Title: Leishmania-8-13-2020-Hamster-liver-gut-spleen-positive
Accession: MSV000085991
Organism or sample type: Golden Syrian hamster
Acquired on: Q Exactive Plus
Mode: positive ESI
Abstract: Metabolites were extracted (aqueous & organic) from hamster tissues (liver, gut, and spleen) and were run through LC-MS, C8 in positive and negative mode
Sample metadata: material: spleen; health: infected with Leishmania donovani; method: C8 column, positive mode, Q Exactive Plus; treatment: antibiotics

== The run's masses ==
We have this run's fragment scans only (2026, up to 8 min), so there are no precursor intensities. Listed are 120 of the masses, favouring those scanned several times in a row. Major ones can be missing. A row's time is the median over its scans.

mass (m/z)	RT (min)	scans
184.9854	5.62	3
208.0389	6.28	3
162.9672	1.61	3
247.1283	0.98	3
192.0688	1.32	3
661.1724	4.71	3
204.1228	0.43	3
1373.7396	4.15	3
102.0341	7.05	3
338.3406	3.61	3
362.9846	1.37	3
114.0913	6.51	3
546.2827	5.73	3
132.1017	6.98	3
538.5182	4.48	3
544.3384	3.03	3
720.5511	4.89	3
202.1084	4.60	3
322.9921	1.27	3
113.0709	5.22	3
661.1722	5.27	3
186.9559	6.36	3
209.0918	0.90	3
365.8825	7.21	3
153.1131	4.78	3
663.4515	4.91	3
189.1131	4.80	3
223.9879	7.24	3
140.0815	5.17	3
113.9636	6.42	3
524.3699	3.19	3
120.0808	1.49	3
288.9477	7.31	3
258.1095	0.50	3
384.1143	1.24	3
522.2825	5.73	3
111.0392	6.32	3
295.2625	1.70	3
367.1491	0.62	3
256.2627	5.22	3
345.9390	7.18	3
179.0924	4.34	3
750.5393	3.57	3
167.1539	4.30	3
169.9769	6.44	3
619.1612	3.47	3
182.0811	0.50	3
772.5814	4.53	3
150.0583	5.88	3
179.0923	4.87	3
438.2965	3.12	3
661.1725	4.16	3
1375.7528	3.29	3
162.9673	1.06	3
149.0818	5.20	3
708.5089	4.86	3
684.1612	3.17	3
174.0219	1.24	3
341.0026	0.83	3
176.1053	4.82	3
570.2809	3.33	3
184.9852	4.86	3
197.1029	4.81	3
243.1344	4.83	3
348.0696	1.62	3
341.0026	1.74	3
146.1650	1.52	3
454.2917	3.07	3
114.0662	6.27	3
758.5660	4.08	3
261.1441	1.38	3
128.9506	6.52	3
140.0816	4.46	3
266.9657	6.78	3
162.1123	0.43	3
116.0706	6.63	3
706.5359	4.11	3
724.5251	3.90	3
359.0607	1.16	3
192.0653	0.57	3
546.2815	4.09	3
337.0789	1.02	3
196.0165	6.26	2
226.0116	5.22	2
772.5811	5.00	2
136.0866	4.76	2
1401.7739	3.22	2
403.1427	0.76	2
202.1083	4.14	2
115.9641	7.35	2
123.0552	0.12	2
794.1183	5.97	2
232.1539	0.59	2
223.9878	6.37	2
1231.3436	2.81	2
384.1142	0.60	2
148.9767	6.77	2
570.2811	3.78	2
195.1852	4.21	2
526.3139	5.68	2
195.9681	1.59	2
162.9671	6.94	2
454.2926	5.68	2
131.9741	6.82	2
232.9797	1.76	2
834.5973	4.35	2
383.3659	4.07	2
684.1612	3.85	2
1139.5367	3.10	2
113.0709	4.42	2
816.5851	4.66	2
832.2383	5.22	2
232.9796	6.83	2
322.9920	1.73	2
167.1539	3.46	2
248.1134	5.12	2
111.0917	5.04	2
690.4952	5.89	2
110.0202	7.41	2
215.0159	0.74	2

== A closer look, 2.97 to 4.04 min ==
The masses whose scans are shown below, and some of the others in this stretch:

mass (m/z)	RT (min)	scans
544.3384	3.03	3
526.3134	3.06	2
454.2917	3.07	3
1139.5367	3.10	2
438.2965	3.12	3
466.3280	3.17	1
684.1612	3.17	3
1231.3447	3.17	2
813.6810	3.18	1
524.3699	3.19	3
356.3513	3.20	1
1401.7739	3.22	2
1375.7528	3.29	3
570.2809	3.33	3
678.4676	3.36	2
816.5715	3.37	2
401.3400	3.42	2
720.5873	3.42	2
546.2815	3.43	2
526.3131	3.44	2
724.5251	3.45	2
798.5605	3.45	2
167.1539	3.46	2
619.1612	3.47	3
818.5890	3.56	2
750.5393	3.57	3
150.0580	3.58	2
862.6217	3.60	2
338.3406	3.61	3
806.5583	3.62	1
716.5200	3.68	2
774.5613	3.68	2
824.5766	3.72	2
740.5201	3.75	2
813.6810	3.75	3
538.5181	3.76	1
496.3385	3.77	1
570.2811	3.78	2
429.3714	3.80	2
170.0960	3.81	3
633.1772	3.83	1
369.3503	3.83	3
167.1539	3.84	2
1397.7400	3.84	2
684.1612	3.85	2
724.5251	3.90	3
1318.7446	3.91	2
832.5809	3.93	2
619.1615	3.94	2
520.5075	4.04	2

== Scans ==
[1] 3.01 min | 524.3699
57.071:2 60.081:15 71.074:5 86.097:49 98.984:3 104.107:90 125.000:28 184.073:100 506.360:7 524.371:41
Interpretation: LPC 18:0, C26H54NO7P, [M+H]+; lysophosphatidylcholine by its class-specific fragments.
Peak formulas, by exact mass: m/z 60.081 C3H10N+ | m/z 86.097 C5H12N+ | m/z 104.107 C5H14NO+ | m/z 125.000 C2H6O4P+ | m/z 184.073 C5H15NO4P+ | m/z 506.360 C26H53NO6P+ (loss of H2O) | m/z 524.371 C26H55NO7P+ precursor

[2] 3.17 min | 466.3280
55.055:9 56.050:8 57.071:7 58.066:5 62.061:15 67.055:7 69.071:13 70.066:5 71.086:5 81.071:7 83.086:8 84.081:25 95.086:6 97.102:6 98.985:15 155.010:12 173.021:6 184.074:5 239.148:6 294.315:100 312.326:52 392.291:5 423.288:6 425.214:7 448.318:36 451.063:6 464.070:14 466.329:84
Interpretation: C23H49NO6P+; most likely C23H48NO6P as [M+H]+. No structure assigned. Class: Glycerophospholipids.
Peak formulas, by exact mass: m/z 55.055 C4H7+ | m/z 56.050 C3H6N+ | m/z 57.071 C4H9+ | m/z 58.066 C3H8N+ | m/z 62.061 C2H8NO+ | m/z 67.055 C5H7+ | m/z 69.071 C5H9+ | m/z 70.066 C4H8N+ | m/z 71.086 C5H11+ | m/z 81.071 C6H9+ | m/z 83.086 C6H11+ | m/z 84.081 C5H10N+ | m/z 95.086 C7H11+ | m/z 97.102 C7H13+ | m/z 98.985 H4O4P+ | m/z 155.010 C3H8O5P+ | m/z 173.021 C3H10O6P+ | m/z 184.074 C5H15NO4P+ | m/z 294.315 C20H40N+ | m/z 312.326 C20H42NO+ | m/z 423.288 C21H44O6P+ (loss of C2H5N) | m/z 448.318 C23H47NO5P+ (loss of H2O) | m/z 466.329 C23H49NO6P+ precursor

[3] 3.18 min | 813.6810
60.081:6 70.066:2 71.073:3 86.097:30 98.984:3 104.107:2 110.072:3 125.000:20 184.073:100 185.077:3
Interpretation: SM 42:2;O2, C47H93N2O6P, [M+H]+; sphingomyelin by its class-specific fragments.
Peak formulas, by exact mass: m/z 60.081 C3H10N+ | m/z 86.097 C5H12N+ | m/z 125.000 C2H6O4P+ | m/z 184.073 C5H15NO4P+

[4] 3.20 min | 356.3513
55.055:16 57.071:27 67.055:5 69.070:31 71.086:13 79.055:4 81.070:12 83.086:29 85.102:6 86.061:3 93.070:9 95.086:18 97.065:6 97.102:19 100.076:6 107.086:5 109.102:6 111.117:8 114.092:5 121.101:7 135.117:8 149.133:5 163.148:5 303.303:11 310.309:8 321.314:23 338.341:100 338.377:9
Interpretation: The ion is C22H46NO2+. Class: Fatty Acyls.
Peak formulas, by exact mass: m/z 55.055 C4H7+ | m/z 57.071 C4H9+ | m/z 67.055 C5H7+ | m/z 69.070 C5H9+ | m/z 71.086 C5H11+ | m/z 79.055 C6H7+ | m/z 81.070 C6H9+ | m/z 83.086 C6H11+ | m/z 85.102 C6H13+ | m/z 93.070 C7H9+ | m/z 95.086 C7H11+ | m/z 97.065 C6H9O+ | m/z 97.102 C7H13+ | m/z 100.076 C5H10NO+ | m/z 107.086 C8H11+ | m/z 109.102 C8H13+ | m/z 111.117 C8H15+ | m/z 114.092 C6H12NO+ | m/z 121.101 C9H13+ | m/z 135.117 C10H15+ | m/z 149.133 C11H17+ | m/z 163.148 C12H19+ | m/z 321.314 C22H41O+ (loss of H2O + NH3) | m/z 338.341 C22H44NO+ (loss of H2O)

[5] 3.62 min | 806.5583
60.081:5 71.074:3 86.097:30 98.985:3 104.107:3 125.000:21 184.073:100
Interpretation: Probably PC 38:7, C46H78NO8P, as [M+H]+. The selected precursor is its M+2 isotope peak.

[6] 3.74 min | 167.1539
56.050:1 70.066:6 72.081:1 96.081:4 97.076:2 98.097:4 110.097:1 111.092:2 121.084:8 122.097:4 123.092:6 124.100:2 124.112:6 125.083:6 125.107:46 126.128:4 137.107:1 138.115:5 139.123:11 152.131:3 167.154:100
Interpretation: The ion is C10H19N2+.
Peak formulas, by exact mass: m/z 70.066 C4H8N+ (loss of C6H11N) | m/z 96.081 C6H10N+ (loss of C4H9N) | m/z 97.076 C5H9N2+ (loss of C5H10) | m/z 98.097 C6H12N+ (loss of C4H7N) | m/z 122.097 C8H12N+ (loss of C2H7N) | m/z 123.092 C7H11N2+ (loss of C3H8) | m/z 124.112 C8H14N+ (loss of C2H5N) | m/z 125.107 C7H13N2+ (loss of C3H6) | m/z 126.128 C8H16N+ (loss of C2H3N) | m/z 139.123 C8H15N2+ (loss of C2H4) | m/z 167.154 C10H19N2+ precursor

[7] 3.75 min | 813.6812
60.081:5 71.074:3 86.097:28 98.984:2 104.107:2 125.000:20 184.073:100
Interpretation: sphingomyelin; SM 42:2;O2; C47H93N2O6P; [M+H]+.
Peak formulas, by exact mass: m/z 60.081 C3H10N+ | m/z 86.097 C5H12N+ | m/z 125.000 C2H6O4P+ | m/z 184.073 C5H15NO4P+

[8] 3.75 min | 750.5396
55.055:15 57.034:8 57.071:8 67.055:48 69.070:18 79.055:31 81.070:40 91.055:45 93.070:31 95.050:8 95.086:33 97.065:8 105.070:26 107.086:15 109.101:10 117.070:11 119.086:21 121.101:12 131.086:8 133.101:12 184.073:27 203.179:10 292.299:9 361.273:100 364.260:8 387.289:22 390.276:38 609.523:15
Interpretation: The ion is C43H77NO7P+. Class: Glycerophospholipids.
Peak formulas, by exact mass: m/z 55.055 C4H7+ | m/z 57.034 C3H5O+ | m/z 57.071 C4H9+ | m/z 67.055 C5H7+ | m/z 69.070 C5H9+ | m/z 79.055 C6H7+ | m/z 81.070 C6H9+ | m/z 91.055 C7H7+ | m/z 93.070 C7H9+ | m/z 95.050 C6H7O+ | m/z 95.086 C7H11+ | m/z 97.065 C6H9O+ | m/z 105.070 C8H9+ | m/z 107.086 C8H11+ | m/z 109.101 C8H13+ | m/z 117.070 C9H9+ | m/z 119.086 C9H11+ | m/z 121.101 C9H13+ | m/z 131.086 C10H11+ | m/z 133.101 C10H13+ | m/z 184.073 C5H15NO4P+ | m/z 203.179 C15H23+ | m/z 292.299 C20H38N+ | m/z 361.273 C23H37O3+ | m/z 387.289 C25H39O3+ | m/z 390.276 C20H41NO4P+

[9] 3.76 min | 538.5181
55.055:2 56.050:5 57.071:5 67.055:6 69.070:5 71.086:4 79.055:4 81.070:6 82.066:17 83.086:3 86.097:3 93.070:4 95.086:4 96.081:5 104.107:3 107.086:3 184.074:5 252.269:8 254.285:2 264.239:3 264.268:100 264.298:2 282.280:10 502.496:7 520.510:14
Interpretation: Fragments are those of a ceramide. Mass fits Cer 18:1;O2/16:0, C34H67NO3, as [M+H]+.
Peak formulas, by exact mass: m/z 56.050 C3H6N+ | m/z 57.071 C4H9+ | m/z 67.055 C5H7+ | m/z 69.070 C5H9+ | m/z 81.070 C6H9+ | m/z 82.066 C5H8N+ | m/z 95.086 C7H11+ | m/z 96.081 C6H10N+ | m/z 252.269 C17H34N+ | m/z 264.268 C18H34N+ | m/z 282.280 C18H36NO+ | m/z 520.510 C34H66NO2+ (loss of H2O)

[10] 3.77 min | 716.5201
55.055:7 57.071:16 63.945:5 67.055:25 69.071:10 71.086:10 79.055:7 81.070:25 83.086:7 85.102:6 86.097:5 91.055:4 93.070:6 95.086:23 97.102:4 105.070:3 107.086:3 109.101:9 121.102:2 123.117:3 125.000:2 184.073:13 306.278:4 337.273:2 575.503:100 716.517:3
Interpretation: The ion is C39H75NO8P+. Class: Glycerophospholipids.
Peak formulas, by exact mass: m/z 55.055 C4H7+ | m/z 57.071 C4H9+ | m/z 67.055 C5H7+ | m/z 69.071 C5H9+ | m/z 71.086 C5H11+ | m/z 79.055 C6H7+ | m/z 81.070 C6H9+ | m/z 83.086 C6H11+ | m/z 85.102 C6H13+ | m/z 86.097 C5H12N+ | m/z 93.070 C7H9+ | m/z 95.086 C7H11+ | m/z 109.101 C8H13+ | m/z 184.073 C5H15NO4P+ | m/z 575.503 C37H67O4+ | m/z 716.517 C39H75NO8P+ precursor

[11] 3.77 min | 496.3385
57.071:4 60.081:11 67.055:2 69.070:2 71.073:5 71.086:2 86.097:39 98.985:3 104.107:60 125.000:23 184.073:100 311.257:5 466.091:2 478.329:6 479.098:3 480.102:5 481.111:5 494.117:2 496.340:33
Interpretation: LPC 16:0, C24H50NO7P, [M+H]+; lysophosphatidylcholine by its class-specific fragments. The spectrum gives chain length, not branching or attachment site.
Peak formulas, by exact mass: m/z 60.081 C3H10N+ | m/z 86.097 C5H12N+ | m/z 104.107 C5H14NO+ | m/z 125.000 C2H6O4P+ | m/z 184.073 C5H15NO4P+ | m/z 311.257 C19H35O3+ | m/z 478.329 C24H49NO6P+ (loss of H2O) | m/z 496.340 C24H51NO7P+ precursor

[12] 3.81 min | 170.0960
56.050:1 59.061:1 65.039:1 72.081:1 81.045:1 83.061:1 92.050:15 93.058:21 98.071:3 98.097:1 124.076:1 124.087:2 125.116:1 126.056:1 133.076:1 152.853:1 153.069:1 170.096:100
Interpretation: The ion is C12H12N+. Class: Benzene and substituted derivatives.
Peak formulas, by exact mass: m/z 65.039 C5H5+ | m/z 92.050 C6H6N+ (loss of C6H6) | m/z 93.058 C6H7N+• | m/z 153.069 C12H9+ (loss of NH3) | m/z 170.096 C12H12N+ precursor

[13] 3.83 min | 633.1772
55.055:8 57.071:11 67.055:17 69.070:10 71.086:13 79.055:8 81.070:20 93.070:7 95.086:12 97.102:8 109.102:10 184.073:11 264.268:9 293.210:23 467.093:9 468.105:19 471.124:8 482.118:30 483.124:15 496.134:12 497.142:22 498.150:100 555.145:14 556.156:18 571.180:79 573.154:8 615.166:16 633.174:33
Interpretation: Tentative formulas, best first: C37H29O10+, score 0.25; C25H33N2O17+, score 0.15. Fragments with one fitting formula: 109.102 C8H13+, 97.102 C7H13+, 95.086 C7H11+, 93.070 C7H9+, 81.070 C6H9+, 79.055 C6H7+, 71.086 C5H11+, 69.070 C5H9+, 67.055 C5H7+, 57.071 C4H9+, 55.055 C4H7+.

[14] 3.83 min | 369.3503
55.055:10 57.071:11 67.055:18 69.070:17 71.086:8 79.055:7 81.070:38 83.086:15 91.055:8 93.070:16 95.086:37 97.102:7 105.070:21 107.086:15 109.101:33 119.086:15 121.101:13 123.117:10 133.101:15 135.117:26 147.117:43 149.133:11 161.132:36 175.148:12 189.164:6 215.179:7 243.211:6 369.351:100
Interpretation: The ion is C27H45+. Class: Steroids and steroid derivatives.
Peak formulas, by exact mass: m/z 55.055 C4H7+ | m/z 57.071 C4H9+ | m/z 67.055 C5H7+ | m/z 69.070 C5H9+ | m/z 71.086 C5H11+ | m/z 79.055 C6H7+ | m/z 81.070 C6H9+ | m/z 83.086 C6H11+ | m/z 91.055 C7H7+ | m/z 93.070 C7H9+ | m/z 95.086 C7H11+ | m/z 97.102 C7H13+ | m/z 105.070 C8H9+ | m/z 107.086 C8H11+ | m/z 109.101 C8H13+ | m/z 119.086 C9H11+ | m/z 121.101 C9H13+ | m/z 123.117 C9H15+ | m/z 133.101 C10H13+ | m/z 135.117 C10H15+ | m/z 147.117 C11H15+ | m/z 149.133 C11H17+ | m/z 161.132 C12H17+ | m/z 175.148 C13H19+ | m/z 189.164 C14H21+ | m/z 215.179 C16H23+ | m/z 243.211 C18H27+ | m/z 369.351 C27H45+ precursor

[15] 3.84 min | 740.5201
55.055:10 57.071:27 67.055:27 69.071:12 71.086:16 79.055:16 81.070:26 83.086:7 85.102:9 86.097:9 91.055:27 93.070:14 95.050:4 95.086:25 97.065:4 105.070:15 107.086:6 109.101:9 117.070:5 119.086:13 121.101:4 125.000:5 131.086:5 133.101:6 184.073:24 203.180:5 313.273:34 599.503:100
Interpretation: The ion is C41H75NO8P+. Class: Glycerophospholipids.
Peak formulas, by exact mass: m/z 55.055 C4H7+ | m/z 57.071 C4H9+ | m/z 67.055 C5H7+ | m/z 69.071 C5H9+ | m/z 71.086 C5H11+ | m/z 79.055 C6H7+ | m/z 81.070 C6H9+ | m/z 83.086 C6H11+ | m/z 85.102 C6H13+ | m/z 86.097 C5H12N+ | m/z 91.055 C7H7+ | m/z 93.070 C7H9+ | m/z 95.050 C6H7O+ | m/z 95.086 C7H11+ | m/z 97.065 C6H9O+ | m/z 105.070 C8H9+ | m/z 107.086 C8H11+ | m/z 109.101 C8H13+ | m/z 117.070 C9H9+ | m/z 119.086 C9H11+ | m/z 121.101 C9H13+ | m/z 125.000 C2H6O4P+ | m/z 131.086 C10H11+ | m/z 133.101 C10H13+ | m/z 184.073 C5H15NO4P+ | m/z 203.180 C15H23+ | m/z 313.273 C19H37O3+ | m/z 599.503 C39H67O4+

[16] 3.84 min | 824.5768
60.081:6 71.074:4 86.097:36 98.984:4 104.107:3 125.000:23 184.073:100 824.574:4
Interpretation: [M+H]+ of PC 38:5;O, C46H82NO9P.
Peak formulas, by exact mass: m/z 60.081 C3H10N+ | m/z 86.097 C5H12N+ | m/z 125.000 C2H6O4P+ | m/z 184.073 C5H15NO4P+ | m/z 824.574 C46H83NO9P+ precursor

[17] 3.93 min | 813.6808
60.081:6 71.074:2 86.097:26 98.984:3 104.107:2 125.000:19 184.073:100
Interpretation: [M+H]+ of SM 42:2;O2, C47H93N2O6P (rule-based lipid annotation).
Peak formulas, by exact mass: m/z 60.081 C3H10N+ | m/z 86.097 C5H12N+ | m/z 125.000 C2H6O4P+ | m/z 184.073 C5H15NO4P+

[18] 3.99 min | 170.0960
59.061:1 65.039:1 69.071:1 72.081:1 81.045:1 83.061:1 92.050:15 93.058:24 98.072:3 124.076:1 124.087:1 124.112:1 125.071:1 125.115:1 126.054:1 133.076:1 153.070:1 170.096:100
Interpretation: The ion is C12H12N+. Class: Benzene and substituted derivatives.
Peak formulas, by exact mass: m/z 65.039 C5H5+ | m/z 92.050 C6H6N+ (loss of C6H6) | m/z 93.058 C6H7N+• | m/z 153.070 C12H9+ (loss of NH3) | m/z 170.096 C12H12N+ precursor

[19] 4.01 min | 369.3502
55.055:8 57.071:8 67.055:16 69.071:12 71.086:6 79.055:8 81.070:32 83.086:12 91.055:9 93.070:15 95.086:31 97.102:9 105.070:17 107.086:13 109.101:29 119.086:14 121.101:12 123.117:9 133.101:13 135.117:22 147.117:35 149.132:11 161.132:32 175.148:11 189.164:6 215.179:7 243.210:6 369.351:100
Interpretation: The ion is C27H45+. Class: Steroids and steroid derivatives.
Peak formulas, by exact mass: m/z 55.055 C4H7+ | m/z 57.071 C4H9+ | m/z 67.055 C5H7+ | m/z 69.071 C5H9+ | m/z 71.086 C5H11+ | m/z 79.055 C6H7+ | m/z 81.070 C6H9+ | m/z 83.086 C6H11+ | m/z 91.055 C7H7+ | m/z 93.070 C7H9+ | m/z 95.086 C7H11+ | m/z 97.102 C7H13+ | m/z 105.070 C8H9+ | m/z 107.086 C8H11+ | m/z 109.101 C8H13+ | m/z 119.086 C9H11+ | m/z 121.101 C9H13+ | m/z 123.117 C9H15+ | m/z 133.101 C10H13+ | m/z 135.117 C10H15+ | m/z 147.117 C11H15+ | m/z 149.132 C11H17+ | m/z 161.132 C12H17+ | m/z 175.148 C13H19+ | m/z 189.164 C14H21+ | m/z 215.179 C16H23+ | m/z 243.210 C18H27+ | m/z 369.351 C27H45+ precursor

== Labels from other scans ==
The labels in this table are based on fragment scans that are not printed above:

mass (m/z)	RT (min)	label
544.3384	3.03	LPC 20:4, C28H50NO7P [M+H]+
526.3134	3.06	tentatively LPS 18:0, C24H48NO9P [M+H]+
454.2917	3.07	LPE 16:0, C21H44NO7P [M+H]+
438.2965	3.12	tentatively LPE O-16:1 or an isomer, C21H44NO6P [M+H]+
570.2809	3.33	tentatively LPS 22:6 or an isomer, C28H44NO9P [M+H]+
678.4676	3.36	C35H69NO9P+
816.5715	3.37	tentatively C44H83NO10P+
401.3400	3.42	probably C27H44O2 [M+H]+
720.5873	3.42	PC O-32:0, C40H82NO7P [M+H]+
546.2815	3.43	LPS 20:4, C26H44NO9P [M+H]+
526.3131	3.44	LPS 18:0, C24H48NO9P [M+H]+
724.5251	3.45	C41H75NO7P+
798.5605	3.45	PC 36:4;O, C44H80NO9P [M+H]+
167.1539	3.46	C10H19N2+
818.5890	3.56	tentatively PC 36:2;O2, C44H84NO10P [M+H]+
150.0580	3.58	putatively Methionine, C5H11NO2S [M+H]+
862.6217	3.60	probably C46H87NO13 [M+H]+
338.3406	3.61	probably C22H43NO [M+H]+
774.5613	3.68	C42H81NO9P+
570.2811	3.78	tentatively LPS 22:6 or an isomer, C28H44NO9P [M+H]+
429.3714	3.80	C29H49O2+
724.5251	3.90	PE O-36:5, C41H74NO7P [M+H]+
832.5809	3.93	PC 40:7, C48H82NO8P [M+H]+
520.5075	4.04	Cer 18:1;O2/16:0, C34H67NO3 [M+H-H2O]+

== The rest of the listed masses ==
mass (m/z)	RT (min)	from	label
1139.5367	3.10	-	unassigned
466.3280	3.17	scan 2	probably C23H48NO6P [M+H]+
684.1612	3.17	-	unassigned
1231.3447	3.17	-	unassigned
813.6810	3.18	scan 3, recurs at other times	SM 42:2;O2, C47H93N2O6P [M+H]+ (perhaps background, or a peak's tail)
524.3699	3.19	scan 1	LPC 18:0, C26H54NO7P [M+H]+
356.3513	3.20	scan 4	C22H46NO2+
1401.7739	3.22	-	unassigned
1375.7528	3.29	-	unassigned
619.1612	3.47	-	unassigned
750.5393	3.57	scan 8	C43H77NO7P+
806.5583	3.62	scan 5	perhaps an isotope peak of C46H79NO8P+
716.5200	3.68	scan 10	C39H75NO8P+
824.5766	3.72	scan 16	PC 38:5;O, C46H82NO9P [M+H]+
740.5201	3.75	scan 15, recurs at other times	C41H75NO8P+ (perhaps background, or a peak's tail)
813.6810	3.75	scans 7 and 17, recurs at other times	SM 42:2;O2, C47H93N2O6P [M+H]+ (perhaps background, or a peak's tail)
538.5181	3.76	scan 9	Cer 18:1;O2/16:0, C34H67NO3 [M+H]+
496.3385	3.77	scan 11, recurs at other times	LPC 16:0, C24H50NO7P [M+H]+ (perhaps background, or a peak's tail)
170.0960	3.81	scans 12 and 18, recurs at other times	C12H12N+ (perhaps background, or a peak's tail)
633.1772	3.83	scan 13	unassigned
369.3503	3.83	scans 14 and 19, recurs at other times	C27H45+ (perhaps background, or a peak's tail)
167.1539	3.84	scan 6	C10H19N2+
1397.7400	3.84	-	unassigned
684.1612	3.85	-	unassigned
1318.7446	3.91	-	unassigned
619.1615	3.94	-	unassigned